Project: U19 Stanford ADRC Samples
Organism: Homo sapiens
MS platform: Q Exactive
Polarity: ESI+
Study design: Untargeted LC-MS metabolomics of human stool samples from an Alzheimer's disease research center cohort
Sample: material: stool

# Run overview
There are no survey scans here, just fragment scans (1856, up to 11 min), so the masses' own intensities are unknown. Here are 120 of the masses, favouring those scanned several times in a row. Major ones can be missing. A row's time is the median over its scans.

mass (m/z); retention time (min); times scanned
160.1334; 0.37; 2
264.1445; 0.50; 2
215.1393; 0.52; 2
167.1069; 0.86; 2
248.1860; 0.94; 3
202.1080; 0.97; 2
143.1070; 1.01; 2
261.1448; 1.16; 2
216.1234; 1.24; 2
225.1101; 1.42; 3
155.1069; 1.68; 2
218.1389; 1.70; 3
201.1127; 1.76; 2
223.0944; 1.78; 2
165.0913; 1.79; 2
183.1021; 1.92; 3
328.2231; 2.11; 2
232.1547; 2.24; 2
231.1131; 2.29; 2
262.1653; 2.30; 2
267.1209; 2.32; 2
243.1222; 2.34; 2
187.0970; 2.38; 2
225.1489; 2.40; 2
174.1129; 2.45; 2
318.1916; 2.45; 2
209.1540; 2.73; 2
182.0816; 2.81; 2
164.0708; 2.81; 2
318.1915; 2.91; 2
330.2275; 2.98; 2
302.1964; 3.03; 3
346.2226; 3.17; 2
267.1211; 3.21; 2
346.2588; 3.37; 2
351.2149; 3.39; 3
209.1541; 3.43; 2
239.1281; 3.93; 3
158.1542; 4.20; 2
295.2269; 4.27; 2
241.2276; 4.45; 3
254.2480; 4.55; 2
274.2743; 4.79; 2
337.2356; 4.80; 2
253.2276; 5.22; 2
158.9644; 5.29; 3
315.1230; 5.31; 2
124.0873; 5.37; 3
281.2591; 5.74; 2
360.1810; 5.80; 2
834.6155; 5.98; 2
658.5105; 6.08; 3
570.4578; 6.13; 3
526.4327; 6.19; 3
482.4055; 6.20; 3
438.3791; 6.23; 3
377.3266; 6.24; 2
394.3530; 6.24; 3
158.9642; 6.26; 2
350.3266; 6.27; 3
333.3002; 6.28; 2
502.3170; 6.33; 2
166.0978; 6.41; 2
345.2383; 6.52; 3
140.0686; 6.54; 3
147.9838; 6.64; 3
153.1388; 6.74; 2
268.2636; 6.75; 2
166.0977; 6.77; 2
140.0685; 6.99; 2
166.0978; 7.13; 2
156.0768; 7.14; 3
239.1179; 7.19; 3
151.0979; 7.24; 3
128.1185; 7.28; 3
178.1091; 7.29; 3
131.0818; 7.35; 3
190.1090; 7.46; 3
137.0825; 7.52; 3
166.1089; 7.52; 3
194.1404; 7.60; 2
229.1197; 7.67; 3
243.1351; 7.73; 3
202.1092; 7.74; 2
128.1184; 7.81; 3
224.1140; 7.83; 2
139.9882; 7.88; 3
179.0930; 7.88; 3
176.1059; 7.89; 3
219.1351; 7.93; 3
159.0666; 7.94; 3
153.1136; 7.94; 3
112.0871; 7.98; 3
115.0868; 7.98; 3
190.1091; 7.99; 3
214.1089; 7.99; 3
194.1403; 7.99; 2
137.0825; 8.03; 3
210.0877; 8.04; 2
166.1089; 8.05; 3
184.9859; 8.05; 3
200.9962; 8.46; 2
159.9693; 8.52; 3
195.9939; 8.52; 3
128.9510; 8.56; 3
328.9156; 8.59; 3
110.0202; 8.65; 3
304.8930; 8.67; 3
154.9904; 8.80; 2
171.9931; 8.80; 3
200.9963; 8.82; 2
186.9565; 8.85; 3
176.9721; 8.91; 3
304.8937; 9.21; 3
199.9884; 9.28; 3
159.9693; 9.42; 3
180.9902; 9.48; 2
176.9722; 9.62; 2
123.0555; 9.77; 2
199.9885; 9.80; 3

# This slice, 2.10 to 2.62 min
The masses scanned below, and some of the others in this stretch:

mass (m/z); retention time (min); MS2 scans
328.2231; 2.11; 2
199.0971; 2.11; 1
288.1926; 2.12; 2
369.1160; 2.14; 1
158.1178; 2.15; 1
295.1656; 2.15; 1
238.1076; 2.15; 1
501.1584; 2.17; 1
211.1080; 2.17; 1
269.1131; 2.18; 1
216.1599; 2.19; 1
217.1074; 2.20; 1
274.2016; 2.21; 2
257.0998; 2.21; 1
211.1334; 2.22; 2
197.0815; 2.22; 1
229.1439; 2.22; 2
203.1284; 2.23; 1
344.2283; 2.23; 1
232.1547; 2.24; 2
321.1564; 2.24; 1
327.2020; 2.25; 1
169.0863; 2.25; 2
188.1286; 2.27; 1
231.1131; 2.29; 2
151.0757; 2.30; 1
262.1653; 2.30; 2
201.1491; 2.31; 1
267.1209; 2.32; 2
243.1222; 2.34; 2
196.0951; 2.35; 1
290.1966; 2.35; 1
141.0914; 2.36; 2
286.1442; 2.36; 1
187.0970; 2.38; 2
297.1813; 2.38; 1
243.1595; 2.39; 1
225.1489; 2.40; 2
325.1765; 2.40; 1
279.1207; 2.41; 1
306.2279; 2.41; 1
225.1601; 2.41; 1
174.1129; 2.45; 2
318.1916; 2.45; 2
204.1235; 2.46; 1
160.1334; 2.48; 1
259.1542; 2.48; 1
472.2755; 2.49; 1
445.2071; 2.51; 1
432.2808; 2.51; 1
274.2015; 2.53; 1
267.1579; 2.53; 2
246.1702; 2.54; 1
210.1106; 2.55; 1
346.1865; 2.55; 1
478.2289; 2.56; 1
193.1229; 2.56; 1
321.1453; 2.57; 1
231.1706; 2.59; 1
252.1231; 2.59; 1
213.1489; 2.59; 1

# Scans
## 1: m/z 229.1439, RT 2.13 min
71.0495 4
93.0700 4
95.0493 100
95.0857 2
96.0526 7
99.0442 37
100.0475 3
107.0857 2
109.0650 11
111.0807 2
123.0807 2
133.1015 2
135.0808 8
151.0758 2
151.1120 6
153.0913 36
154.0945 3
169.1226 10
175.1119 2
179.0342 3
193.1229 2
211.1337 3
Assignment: C12H21O4+; most likely C12H20O4 as [M+H]+. No structure assigned. (p = 0.94).
Peaks:
- 169.1226: C10H17O2+ (loss of C2H4O2)
- 153.0913: C9H13O2+ (loss of C3H8O2)
- 151.1120: C10H15O+ (loss of C2H6O3)
- 135.0808: C9H11O+
- 109.0650: C7H9O+
- 99.0442: C5H7O2+
- 95.0493: C6H7O+
- 71.0495: C4H7O+

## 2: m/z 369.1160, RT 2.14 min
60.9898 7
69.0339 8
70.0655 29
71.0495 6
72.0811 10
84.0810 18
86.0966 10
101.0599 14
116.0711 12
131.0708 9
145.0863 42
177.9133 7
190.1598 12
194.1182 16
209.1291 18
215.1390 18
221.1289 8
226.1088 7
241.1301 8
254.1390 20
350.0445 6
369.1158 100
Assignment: Fragments with one fitting formula: 145.0863 C7H13O3+, 131.0708 C6H11O3+, 116.0711 C5H10NO2+, 101.0599 C5H9O2+, 86.0966 C5H12N+, 84.0810 C5H10N+, 72.0811 C4H10N+, 71.0495 C4H7O+, 70.0655 C4H8N+, 69.0339 C4H5O+. Often a marker: 86.0966 (leucine or isoleucine immonium), 84.0810 (lysine or pipecolate immonium), 70.0655 (proline immonium); isomers are possible.

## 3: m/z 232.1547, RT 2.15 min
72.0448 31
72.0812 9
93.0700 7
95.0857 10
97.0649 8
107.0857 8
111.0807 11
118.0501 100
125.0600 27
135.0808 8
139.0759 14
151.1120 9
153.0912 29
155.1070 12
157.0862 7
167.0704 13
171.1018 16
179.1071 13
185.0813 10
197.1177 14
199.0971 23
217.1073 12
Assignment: Composition C11H22NO4+; not identified further. (p = 0.92).
Peaks:
- 197.1177: C11H17O3+ (loss of H2O + NH3)
- 179.1071: C11H15O2+ (loss of 2 H2O + NH3)
- 171.1018: C9H15O3+ (loss of C2H7NO)
- 157.0862: C8H13O3+ (loss of C3H9NO)
- 155.1070: C9H15O2+ (loss of C2H7NO2)
- 153.0912: C9H13O2+
- 151.1120: C10H15O+
- 139.0759: C8H11O2+
- 135.0808: C9H11O+
- 125.0600: C7H9O2+
- 118.0501: C4H8NO3+
- 111.0807: C7H11O+
- 107.0857: C8H11+
- 97.0649: C6H9O+
- 95.0857: C7H11+
- 93.0700: C7H9+
- 72.0812: C4H10N+
- 72.0448: C3H6NO+

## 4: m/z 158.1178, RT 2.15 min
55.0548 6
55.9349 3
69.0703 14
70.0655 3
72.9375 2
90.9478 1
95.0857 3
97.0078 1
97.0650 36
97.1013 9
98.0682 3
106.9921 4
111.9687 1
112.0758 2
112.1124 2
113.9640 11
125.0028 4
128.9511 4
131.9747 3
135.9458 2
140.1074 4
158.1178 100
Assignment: Composition C8H16NO2+; not identified further. (p = 1.00).
Peaks:
- 158.1178: C8H16NO2+ (precursor)
- 140.1074: C8H14NO+ (loss of H2O)
- 112.1124: C7H14N+ (loss of CH2O2)
- 112.0758: C6H10NO+ (loss of C2H6O)
- 97.1013: C7H13+ (loss of CH3NO2)
- 97.0650: C6H9O+ (loss of C2H7NO)
- 95.0857: C7H11+ (loss of CH5NO2)
- 70.0655: C4H8N+ (loss of C4H8O2)
- 69.0703: C5H9+ (loss of C3H7NO2)
- 55.0548: C4H7+

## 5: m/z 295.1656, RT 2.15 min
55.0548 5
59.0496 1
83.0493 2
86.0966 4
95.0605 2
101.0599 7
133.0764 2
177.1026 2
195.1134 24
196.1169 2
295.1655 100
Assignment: Composition C15H23N2O4+; not identified further. (p = 1.00).
Peaks:
- 295.1655: C15H23N2O4+ (precursor)
- 195.1134: C10H15N2O2+
- 177.1026: C10H13N2O+
- 133.0764: C8H9N2+
- 101.0599: C5H9O2+
- 95.0605: C5H7N2+
- 86.0966: C5H12N+
- 83.0493: C5H7O+
- 55.0548: C4H7+

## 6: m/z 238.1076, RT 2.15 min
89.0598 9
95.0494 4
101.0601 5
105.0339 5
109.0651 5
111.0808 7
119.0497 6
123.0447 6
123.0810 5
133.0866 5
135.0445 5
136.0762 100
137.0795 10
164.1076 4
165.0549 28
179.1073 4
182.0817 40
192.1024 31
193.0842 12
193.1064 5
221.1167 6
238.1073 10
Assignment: Level 3: C12H15NO4 | [M+H]+ | C(Cc1ccc(O)cc1)(NC(=O)CC)C(=O)O or isomer.
Peaks:
- 238.1073: C12H16NO4+ (precursor)
- 192.1024: C11H14NO2+ (loss of CH2O2)
- 182.0817: C9H12NO3+ (loss of C3H4O)
- 165.0549: C9H9O3+ (loss of C3H7NO)
- 136.0762: C8H10NO+
- 133.0866: C6H13O3+
- 123.0447: C7H7O2+
- 119.0497: C8H7O+
- 89.0598: C4H9O2+

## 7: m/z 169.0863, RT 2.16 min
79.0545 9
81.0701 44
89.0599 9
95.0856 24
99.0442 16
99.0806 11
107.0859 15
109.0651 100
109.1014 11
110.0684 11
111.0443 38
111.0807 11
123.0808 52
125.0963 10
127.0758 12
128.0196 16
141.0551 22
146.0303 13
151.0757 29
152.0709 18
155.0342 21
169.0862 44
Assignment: Composition C9H13O3+; not identified further. (p = 1.00).
Peaks:
- 169.0862: C9H13O3+ (precursor)
- 151.0757: C9H11O2+ (loss of H2O)
- 141.0551: C7H9O3+ (loss of C2H4)
- 127.0758: C7H11O2+ (loss of C2H2O)
- 125.0963: C8H13O+ (loss of CO2)
- 123.0808: C8H11O+ (loss of CH2O2)
- 111.0807: C7H11O+ (loss of C2H2O2)
- 111.0443: C6H7O2+ (loss of C3H6O)
- 109.0651: C7H9O+ (loss of C2H4O2)
- 107.0859: C8H11+ (loss of CH2O3)
- 99.0806: C6H11O+ (loss of C3H2O2)
- 99.0442: C5H7O2+ (loss of C4H6O)
- 95.0856: C7H11+ (loss of C2H2O3)
- 89.0599: C4H9O2+ (loss of C5H4O)
- 81.0701: C6H9+ (loss of C3H4O3)
- 79.0545: C6H7+ (loss of C3H6O3)

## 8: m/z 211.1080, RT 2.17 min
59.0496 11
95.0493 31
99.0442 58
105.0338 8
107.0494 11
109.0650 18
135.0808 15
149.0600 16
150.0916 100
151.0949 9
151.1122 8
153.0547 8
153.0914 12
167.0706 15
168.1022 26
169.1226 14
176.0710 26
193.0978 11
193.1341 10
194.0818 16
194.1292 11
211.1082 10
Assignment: C10H15N2O3+; most likely C10H14N2O3 as [M+H]+. No structure assigned. (p = 0.91).
Peaks:
- 211.1082: C10H15N2O3+ (precursor)
- 194.0818: C10H12NO3+ (loss of NH3)
- 193.0978: C10H13N2O2+ (loss of H2O)
- 176.0710: C10H10NO2+ (loss of H2O + NH3)
- 168.1022: C9H14NO2+ (loss of HNCO)
- 167.0706: C9H11O3+ (loss of CH4N2)
- 153.0914: C9H13O2+ (loss of CH2N2O)
- 153.0547: C8H9O3+ (loss of C2H6N2)
- 150.0916: C9H12NO+ (loss of CH3NO2)
- 149.0600: C9H9O2+ (loss of CH6N2O)
- 135.0808: C9H11O+ (loss of CH4N2O2)
- 109.0650: C7H9O+
- 107.0494: C7H7O+
- 105.0338: C7H5O+
- 99.0442: C5H7O2+
- 95.0493: C6H7O+
- 59.0496: C3H7O+

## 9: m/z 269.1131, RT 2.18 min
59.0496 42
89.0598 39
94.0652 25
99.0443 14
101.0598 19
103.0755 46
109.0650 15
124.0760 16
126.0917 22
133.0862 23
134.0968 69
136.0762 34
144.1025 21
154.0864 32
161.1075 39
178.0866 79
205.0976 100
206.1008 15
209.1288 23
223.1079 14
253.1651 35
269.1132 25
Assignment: Composition C12H17N2O5+; not identified further. (p = 0.95).
Peaks:
- 269.1132: C12H17N2O5+ (precursor)
- 223.1079: C11H15N2O3+ (loss of CH2O2)
- 205.0976: C11H13N2O2+ (loss of CH2O2 + H2O)
- 178.0866: C10H12NO2+ (loss of C2H5NO3)
- 161.1075: C10H13N2+
- 154.0864: C8H12NO2+
- 144.1025: C7H14NO2+
- 136.0762: C8H10NO+
- 134.0968: C9H12N+
- 133.0862: C6H13O3+
- 126.0917: C7H12NO+
- 124.0760: C7H10NO+
- 109.0650: C7H9O+
- 103.0755: C5H11O2+
- 101.0598: C5H9O2+
- 99.0443: C5H7O2+
- 94.0652: C6H8N+
- 89.0598: C4H9O2+
- 59.0496: C3H7O+

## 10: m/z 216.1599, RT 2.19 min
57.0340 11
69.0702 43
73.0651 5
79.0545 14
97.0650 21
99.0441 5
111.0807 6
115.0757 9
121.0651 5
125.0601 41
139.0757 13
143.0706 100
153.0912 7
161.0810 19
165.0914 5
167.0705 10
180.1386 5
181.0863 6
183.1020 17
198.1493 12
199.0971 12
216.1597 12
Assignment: Composition C11H22NO3+; not identified further. (p = 0.98).
Peaks:
- 216.1597: C11H22NO3+ (precursor)
- 198.1493: C11H20NO2+ (loss of H2O)
- 180.1386: C11H18NO+ (loss of 2 H2O)
- 153.0912: C9H13O2+
- 143.0706: C7H11O3+ (loss of C4H11N)
- 139.0757: C8H11O2+
- 121.0651: C8H9O+
- 115.0757: C6H11O2+
- 111.0807: C7H11O+
- 99.0441: C5H7O2+
- 97.0650: C6H9O+
- 79.0545: C6H7+
- 73.0651: C4H9O+
- 69.0702: C5H9+
- 57.0340: C3H5O+

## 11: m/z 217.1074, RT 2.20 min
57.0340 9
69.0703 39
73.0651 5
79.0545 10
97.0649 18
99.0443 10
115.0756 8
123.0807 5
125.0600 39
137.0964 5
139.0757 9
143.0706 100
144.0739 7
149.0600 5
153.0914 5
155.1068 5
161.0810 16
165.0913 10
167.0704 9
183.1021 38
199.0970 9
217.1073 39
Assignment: Composition C10H17O5+; not identified further. (p = 0.98).
Peaks:
- 217.1073: C10H17O5+ (precursor)
- 199.0970: C10H15O4+ (loss of H2O)
- 167.0704: C9H11O3+
- 161.0810: C7H13O4+ (loss of C3H4O)
- 155.1068: C9H15O2+ (loss of CH2O3)
- 153.0914: C9H13O2+ (loss of CH2O2 + H2O)
- 149.0600: C9H9O2+
- 143.0706: C7H11O3+ (loss of C3H6O2)
- 139.0757: C8H11O2+ (loss of C2H6O3)
- 137.0964: C9H13O+ (loss of CH4O4)
- 125.0600: C7H9O2+ (loss of C3H8O3)
- 123.0807: C8H11O+ (loss of C2H6O4)
- 115.0756: C6H11O2+
- 99.0443: C5H7O2+
- 97.0649: C6H9O+
- 79.0545: C6H7+
- 73.0651: C4H9O+
- 69.0703: C5H9+
- 57.0340: C3H5O+

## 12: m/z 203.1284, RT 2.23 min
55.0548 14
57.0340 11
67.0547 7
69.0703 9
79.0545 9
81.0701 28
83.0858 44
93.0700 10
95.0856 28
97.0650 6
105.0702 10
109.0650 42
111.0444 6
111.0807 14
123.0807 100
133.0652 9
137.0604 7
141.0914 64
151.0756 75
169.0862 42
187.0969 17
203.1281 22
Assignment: Composition C10H19O4+; not identified further. (p = 0.98).
Peaks:
- 203.1281: C10H19O4+ (precursor)
- 187.0969: C9H15O4+ (loss of CH4)
- 169.0862: C9H13O3+
- 151.0756: C9H11O2+
- 141.0914: C8H13O2+ (loss of C2H6O2)
- 137.0604: C8H9O2+
- 133.0652: C9H9O+
- 123.0807: C8H11O+
- 111.0807: C7H11O+ (loss of C3H8O3)
- 111.0444: C6H7O2+
- 109.0650: C7H9O+
- 105.0702: C8H9+
- 97.0650: C6H9O+
- 95.0856: C7H11+
- 93.0700: C7H9+
- 83.0858: C6H11+
- 81.0701: C6H9+
- 79.0545: C6H7+
- 69.0703: C5H9+
- 67.0547: C5H7+
- 57.0340: C3H5O+
- 55.0548: C4H7+

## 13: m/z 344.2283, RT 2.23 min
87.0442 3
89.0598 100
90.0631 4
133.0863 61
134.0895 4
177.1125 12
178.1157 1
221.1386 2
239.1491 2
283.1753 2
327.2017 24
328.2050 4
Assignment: C14H30O8, seen as [M+NH4]+; assigned to heptaethylene glycol, OCCOCCOCCOCCOCCOCCOCCO. (p = 0.96).
Peaks:
- 327.2017: C14H31O8+ (loss of NH3)
- 177.1125: C8H17O4+
- 133.0863: C6H13O3+
- 89.0598: C4H9O2+
Chance of each structure for C14H30O8 [M+NH4]+:
- heptaethylene glycol, OCCOCCOCCOCCOCCOCCOCCO (0.96)
- none of these (0.04)

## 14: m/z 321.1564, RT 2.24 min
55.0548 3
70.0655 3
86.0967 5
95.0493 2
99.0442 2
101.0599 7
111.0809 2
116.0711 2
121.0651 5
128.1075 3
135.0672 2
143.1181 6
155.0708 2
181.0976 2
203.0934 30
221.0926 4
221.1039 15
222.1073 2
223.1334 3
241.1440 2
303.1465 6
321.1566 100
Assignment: Level 4: C15H20N4O4 | [M+H]+.
Peaks:
- 321.1566: C15H21N4O4+ (precursor)
- 303.1465: C15H19N4O3+ (loss of H2O)
- 223.1334: C13H19O3+ (loss of C2H2N4O)
- 221.1039: C10H13N4O2+
- 221.0926: C11H13N2O3+
- 203.0934: C10H11N4O+
- 181.0976: C9H13N2O2+
- 155.0708: C8H11O3+
- 143.1181: C7H15N2O+
- 135.0672: C6H7N4+
- 128.1075: C7H14NO+
- 121.0651: C8H9O+
- 116.0711: C5H10NO2+
- 111.0809: C7H11O+
- 101.0599: C5H9O2+
- 99.0442: C5H7O2+
- 95.0493: C6H7O+
- 86.0967: C5H12N+
- 70.0655: C4H8N+
- 55.0548: C4H7+

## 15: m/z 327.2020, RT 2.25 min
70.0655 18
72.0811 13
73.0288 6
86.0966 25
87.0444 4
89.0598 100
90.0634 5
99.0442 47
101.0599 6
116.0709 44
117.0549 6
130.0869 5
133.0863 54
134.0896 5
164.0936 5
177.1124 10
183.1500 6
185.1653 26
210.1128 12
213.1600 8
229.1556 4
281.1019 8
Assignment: Comes out with scan 13, and the two masses fit one molecule, C14H30O8, as [M+NH4]+ there and [M+H]+ here. Without that clue: Fragments with one fitting formula: 133.0863 C6H13O3+, 117.0549 C5H9O3+, 116.0709 C5H10NO2+, 101.0599 C5H9O2+, 99.0442 C5H7O2+, 89.0598 C4H9O2+, 86.0966 C5H12N+, 73.0288 C3H5O2+, 72.0811 C4H10N+, 70.0655 C4H8N+. Often a marker: 133.0863 (polyethylene glycol unit), 89.0598 (polyethylene glycol unit), 86.0966 (leucine or isoleucine immonium); isomers are possible.

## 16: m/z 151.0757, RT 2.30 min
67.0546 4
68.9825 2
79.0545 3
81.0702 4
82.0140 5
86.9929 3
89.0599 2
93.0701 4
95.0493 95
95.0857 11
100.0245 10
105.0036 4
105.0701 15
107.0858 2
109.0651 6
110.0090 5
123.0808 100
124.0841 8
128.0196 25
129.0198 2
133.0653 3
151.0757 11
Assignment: Composition C9H11O2+; not identified further. (p = 0.96).
Peaks:
- 151.0757: C9H11O2+ (precursor)
- 123.0808: C8H11O+ (loss of CO)
- 109.0651: C7H9O+ (loss of C2H2O)
- 105.0701: C8H9+ (loss of CH2O2)
- 95.0857: C7H11+ (loss of C2O2)
- 95.0493: C6H7O+ (loss of C3H4O)
- 67.0546: C5H7+ (loss of C4H4O2)

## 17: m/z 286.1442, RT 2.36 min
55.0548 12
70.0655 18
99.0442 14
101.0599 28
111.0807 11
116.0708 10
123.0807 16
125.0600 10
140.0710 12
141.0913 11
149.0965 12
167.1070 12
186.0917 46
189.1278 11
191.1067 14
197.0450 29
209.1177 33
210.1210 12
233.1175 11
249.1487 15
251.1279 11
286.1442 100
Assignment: Composition C17H20NO3+; not identified further. (p = 0.99).
Peaks:
- 286.1442: C17H20NO3+ (precursor)
- 233.1175: C14H17O3+ (loss of C3H3N)
- 209.1177: C12H17O3+ (loss of C5H3N)
- 191.1067: C12H15O2+ (loss of C5H5NO)
- 189.1278: C13H17O+ (loss of C4H3NO2)
- 186.0917: C12H12NO+
- 167.1070: C10H15O2+
- 149.0965: C10H13O+
- 141.0913: C8H13O2+
- 140.0710: C7H10NO2+
- 125.0600: C7H9O2+
- 123.0807: C8H11O+
- 116.0708: C5H10NO2+
- 111.0807: C7H11O+
- 101.0599: C5H9O2+
- 99.0442: C5H7O2+
- 70.0655: C4H8N+
- 55.0548: C4H7+

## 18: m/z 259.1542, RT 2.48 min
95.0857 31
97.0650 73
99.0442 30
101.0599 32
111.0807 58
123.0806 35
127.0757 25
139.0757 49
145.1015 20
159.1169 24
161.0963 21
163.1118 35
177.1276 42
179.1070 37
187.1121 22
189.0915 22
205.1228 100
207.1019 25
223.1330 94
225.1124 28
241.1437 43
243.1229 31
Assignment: Composition C13H23O5+; not identified further. (p = 0.99).
Peaks:
- 243.1229: C12H19O5+ (loss of CH4)
- 241.1437: C13H21O4+ (loss of H2O)
- 225.1124: C12H17O4+
- 223.1330: C13H19O3+ (loss of 2 H2O)
- 207.1019: C12H15O3+
- 205.1228: C13H17O2+ (loss of 3 H2O)
- 189.0915: C12H13O2+
- 187.1121: C13H15O+
- 179.1070: C11H15O2+
- 177.1276: C12H17O+
- 163.1118: C11H15O+
- 161.0963: C11H13O+
- 159.1169: C12H15+
- 145.1015: C11H13+
- 139.0757: C8H11O2+
- 127.0757: C7H11O2+
- 123.0806: C8H11O+
- 111.0807: C7H11O+
- 101.0599: C5H9O2+
- 99.0442: C5H7O2+
- 97.0650: C6H9O+
- 95.0857: C7H11+

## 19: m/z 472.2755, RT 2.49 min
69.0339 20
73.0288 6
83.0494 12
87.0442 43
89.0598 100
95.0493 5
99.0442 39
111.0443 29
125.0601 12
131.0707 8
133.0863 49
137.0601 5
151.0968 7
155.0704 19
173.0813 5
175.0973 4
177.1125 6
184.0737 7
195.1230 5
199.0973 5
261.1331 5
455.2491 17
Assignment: C20H42NO11+; most likely C20H38O11 as [M+NH4]+. No structure assigned. (p = 0.97).
Peaks:
- 455.2491: C20H39O11+ (loss of NH3)
- 199.0973: C10H15O4+
- 195.1230: C8H19O5+
- 177.1125: C8H17O4+
- 175.0973: C8H15O4+
- 173.0813: C8H13O4+
- 155.0704: C8H11O3+
- 151.0968: C6H15O4+
- 137.0601: C8H9O2+
- 133.0863: C6H13O3+
- 131.0707: C6H11O3+
- 125.0601: C7H9O2+
- 111.0443: C6H7O2+
- 99.0442: C5H7O2+
- 95.0493: C6H7O+
- 89.0598: C4H9O2+
- 87.0442: C4H7O2+
- 83.0494: C5H7O+
- 73.0288: C3H5O2+
- 69.0339: C4H5O+
Chance of each structure for C20H38O11 [M+NH4]+:
- OCCOCCOCCOCCOC1COC2C(OCCOCCOCCO)COC12 (in silico) (0.12)
- OCCOCCOCCOCCOC=COC=COCCOCCOCCOCCO (in silico) (0.03)
- none of these (0.85)

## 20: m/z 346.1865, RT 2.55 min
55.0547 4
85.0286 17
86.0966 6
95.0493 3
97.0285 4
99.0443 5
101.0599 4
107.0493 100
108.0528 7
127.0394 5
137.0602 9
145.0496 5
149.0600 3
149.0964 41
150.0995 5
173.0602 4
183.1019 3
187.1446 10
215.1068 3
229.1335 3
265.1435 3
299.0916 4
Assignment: Composition C16H28NO7+; not identified further. (p = 1.00).
Peaks:
- 149.0964: C10H13O+
- 145.0496: C6H9O4+
- 137.0602: C8H9O2+
- 127.0394: C6H7O3+
- 107.0493: C7H7O+
- 101.0599: C5H9O2+
- 99.0443: C5H7O2+
- 97.0285: C5H5O2+
- 85.0286: C4H5O2+

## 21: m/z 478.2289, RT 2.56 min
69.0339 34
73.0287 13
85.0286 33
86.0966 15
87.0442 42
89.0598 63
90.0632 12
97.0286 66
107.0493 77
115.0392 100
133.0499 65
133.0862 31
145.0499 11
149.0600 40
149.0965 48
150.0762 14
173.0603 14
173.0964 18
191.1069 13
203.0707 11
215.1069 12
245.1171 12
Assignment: Composition C21H36NO11+; not identified further. (p = 1.00).
Peaks:
- 245.1171: C15H17O3+
- 215.1069: C14H15O2+
- 203.0707: C12H11O3+
- 191.1069: C12H15O2+
- 173.0964: C12H13O+
- 173.0603: C11H9O2+
- 150.0762: C5H12NO4+
- 149.0965: C10H13O+
- 149.0600: C9H9O2+
- 145.0499: C6H9O4+
- 133.0862: C6H13O3+
- 133.0499: C5H9O4+
- 115.0392: C5H7O3+
- 107.0493: C7H7O+
- 97.0286: C5H5O2+
- 89.0598: C4H9O2+
- 87.0442: C4H7O2+
- 85.0286: C4H5O2+
- 73.0287: C3H5O2+
- 69.0339: C4H5O+

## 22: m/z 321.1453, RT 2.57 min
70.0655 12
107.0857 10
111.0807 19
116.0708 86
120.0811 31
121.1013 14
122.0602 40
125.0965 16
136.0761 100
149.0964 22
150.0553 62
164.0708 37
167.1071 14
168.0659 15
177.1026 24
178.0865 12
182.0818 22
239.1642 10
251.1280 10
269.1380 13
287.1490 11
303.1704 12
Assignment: C16H21N2O5+; most likely C16H20N2O5 as [M+H]+. No structure assigned. (p = 0.96).
Peaks:
- 251.1280: C14H19O4+ (loss of C2H2N2O)
- 182.0818: C9H12NO3+
- 178.0865: C10H12NO2+
- 177.1026: C10H13N2O+
- 168.0659: C8H10NO3+
- 167.1071: C10H15O2+
- 164.0708: C9H10NO2+
- 150.0553: C8H8NO2+
- 149.0964: C10H13O+
- 136.0761: C8H10NO+
- 125.0965: C8H13O+
- 122.0602: C7H8NO+
- 121.1013: C9H13+
- 120.0811: C8H10N+
- 116.0708: C5H10NO2+
- 111.0807: C7H11O+
- 107.0857: C8H11+
- 70.0655: C4H8N+

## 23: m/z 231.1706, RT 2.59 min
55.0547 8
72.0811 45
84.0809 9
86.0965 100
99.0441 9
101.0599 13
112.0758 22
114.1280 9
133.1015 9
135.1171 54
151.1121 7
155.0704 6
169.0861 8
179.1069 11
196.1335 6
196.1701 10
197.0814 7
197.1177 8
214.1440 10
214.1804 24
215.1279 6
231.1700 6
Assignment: C11H23N2O3+; most likely C11H22N2O3 as [M+H]+. No structure assigned. (p = 0.93). Likely class: Carboxylic acids and derivatives.
Peaks:
- 231.1700: C11H23N2O3+ (precursor)
- 214.1440: C11H20NO3+ (loss of NH3)
- 196.1335: C11H18NO2+ (loss of H2O + NH3)
- 151.1121: C10H15O+
- 135.1171: C10H15+
- 133.1015: C10H13+
- 114.1280: C7H16N+
- 112.0758: C6H10NO+
- 101.0599: C5H9O2+
- 99.0441: C5H7O2+
- 86.0965: C5H12N+
- 84.0809: C5H10N+
- 72.0811: C4H10N+
- 55.0547: C4H7+

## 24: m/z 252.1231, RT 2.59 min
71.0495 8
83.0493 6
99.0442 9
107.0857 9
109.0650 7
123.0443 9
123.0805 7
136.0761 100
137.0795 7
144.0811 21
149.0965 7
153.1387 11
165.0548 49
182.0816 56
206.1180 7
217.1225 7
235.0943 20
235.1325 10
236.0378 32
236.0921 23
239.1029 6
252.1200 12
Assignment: Composition C13H18NO4+; not identified further. (p = 1.00).
Peaks:
- 236.0921: C12H14NO4+ (loss of CH4)
- 206.1180: C12H16NO2+ (loss of CH2O2)
- 182.0816: C9H12NO3+ (loss of C4H6O)
- 165.0548: C9H9O3+ (loss of C4H9NO)
- 149.0965: C10H13O+
- 144.0811: C10H10N+
- 136.0761: C8H10NO+
- 123.0805: C8H11O+
- 123.0443: C7H7O2+
- 109.0650: C7H9O+
- 107.0857: C8H11+
- 99.0442: C5H7O2+
- 83.0493: C5H7O+
- 71.0495: C4H7O+

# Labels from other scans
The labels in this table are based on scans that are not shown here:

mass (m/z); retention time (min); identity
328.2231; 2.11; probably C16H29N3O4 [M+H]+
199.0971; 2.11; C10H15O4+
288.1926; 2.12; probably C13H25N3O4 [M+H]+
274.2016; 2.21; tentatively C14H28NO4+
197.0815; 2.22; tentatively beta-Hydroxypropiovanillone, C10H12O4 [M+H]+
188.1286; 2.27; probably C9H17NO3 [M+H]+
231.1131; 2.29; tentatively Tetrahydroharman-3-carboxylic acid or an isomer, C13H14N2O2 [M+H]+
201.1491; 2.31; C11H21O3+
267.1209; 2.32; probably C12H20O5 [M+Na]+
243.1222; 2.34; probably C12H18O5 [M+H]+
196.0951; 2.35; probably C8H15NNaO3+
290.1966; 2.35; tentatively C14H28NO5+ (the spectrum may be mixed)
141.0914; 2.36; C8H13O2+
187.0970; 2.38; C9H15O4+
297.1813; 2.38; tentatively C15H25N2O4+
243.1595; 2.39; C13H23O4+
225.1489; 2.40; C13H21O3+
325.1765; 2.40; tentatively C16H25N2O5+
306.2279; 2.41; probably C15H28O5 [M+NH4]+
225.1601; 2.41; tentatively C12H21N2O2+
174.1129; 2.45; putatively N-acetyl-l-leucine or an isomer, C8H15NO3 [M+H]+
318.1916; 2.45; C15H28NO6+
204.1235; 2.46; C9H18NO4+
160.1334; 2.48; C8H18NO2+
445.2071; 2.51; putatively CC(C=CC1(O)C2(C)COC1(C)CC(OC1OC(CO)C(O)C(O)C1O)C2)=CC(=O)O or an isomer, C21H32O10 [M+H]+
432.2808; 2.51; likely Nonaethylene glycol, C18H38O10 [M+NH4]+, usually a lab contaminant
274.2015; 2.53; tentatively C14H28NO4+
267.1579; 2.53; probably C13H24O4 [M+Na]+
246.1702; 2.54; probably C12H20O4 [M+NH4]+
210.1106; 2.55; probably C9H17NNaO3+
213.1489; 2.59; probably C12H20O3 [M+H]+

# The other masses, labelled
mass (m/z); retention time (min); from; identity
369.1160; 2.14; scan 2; not assigned
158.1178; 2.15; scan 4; C8H16NO2+
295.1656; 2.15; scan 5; C15H23N2O4+
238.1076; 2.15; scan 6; tentatively CCC(=O)NC(Cc1ccc(O)cc1)C(=O)O or an isomer, C12H15NO4 [M+H]+
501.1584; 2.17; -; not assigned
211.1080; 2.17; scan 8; probably C10H14N2O3 [M+H]+
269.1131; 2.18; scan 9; C12H17N2O5+
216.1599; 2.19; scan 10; C11H22NO3+
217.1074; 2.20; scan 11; C10H17O5+
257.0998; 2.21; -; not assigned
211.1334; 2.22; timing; probably [M+H-H2O]+ of the molecule that gives 229.1439 (C12H20O4)
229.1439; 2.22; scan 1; probably C12H20O4 [M+H]+
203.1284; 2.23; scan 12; C10H19O4+
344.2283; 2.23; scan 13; heptaethylene glycol, C14H30O8 [M+NH4]+, usually a lab contaminant
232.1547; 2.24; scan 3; C11H22NO4+
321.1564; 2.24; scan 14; probably C15H20N4O4 [M+H]+
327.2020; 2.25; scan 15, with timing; probably [M+H]+ of the molecule that gives 344.2283 (heptaethylene glycol), usually a lab contaminant
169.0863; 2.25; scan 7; C9H13O3+
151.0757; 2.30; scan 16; C9H11O2+
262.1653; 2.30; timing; probably [M+NH4]+ of the molecule that gives 267.1209 (C12H20O5)
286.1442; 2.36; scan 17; C17H20NO3+
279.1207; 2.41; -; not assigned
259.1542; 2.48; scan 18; C13H23O5+
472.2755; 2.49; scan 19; probably C20H38O11 [M+NH4]+, in a PEG-type series, so probably a contaminant
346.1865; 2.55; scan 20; C16H28NO7+
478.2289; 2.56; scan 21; C21H36NO11+
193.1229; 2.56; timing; probably [M+H-2H2O]+ of the molecule that gives 246.1702 (C12H20O4)
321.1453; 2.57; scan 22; probably C16H20N2O5 [M+H]+
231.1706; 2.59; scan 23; probably C11H22N2O3 [M+H]+
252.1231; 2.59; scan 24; C13H18NO4+

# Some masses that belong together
- At 2.22 min, 2 masses probably come from one molecule, C12H20O4: 229.1439 [M+H]+ and 211.1334 [M+H-H2O]+.
- At 2.23 min, 2 masses probably come from one molecule, heptaethylene glycol (C14H30O8), usually a lab contaminant: 344.2283 [M+NH4]+ and 327.2020 [M+H]+.
- At 2.32 min, 2 masses probably come from one molecule, C12H20O5: 267.1209 [M+Na]+ and 262.1653 [M+NH4]+.
- At 2.54 min, 2 masses probably come from one molecule, C12H20O4: 246.1702 [M+NH4]+ and 193.1229 [M+H-2H2O]+.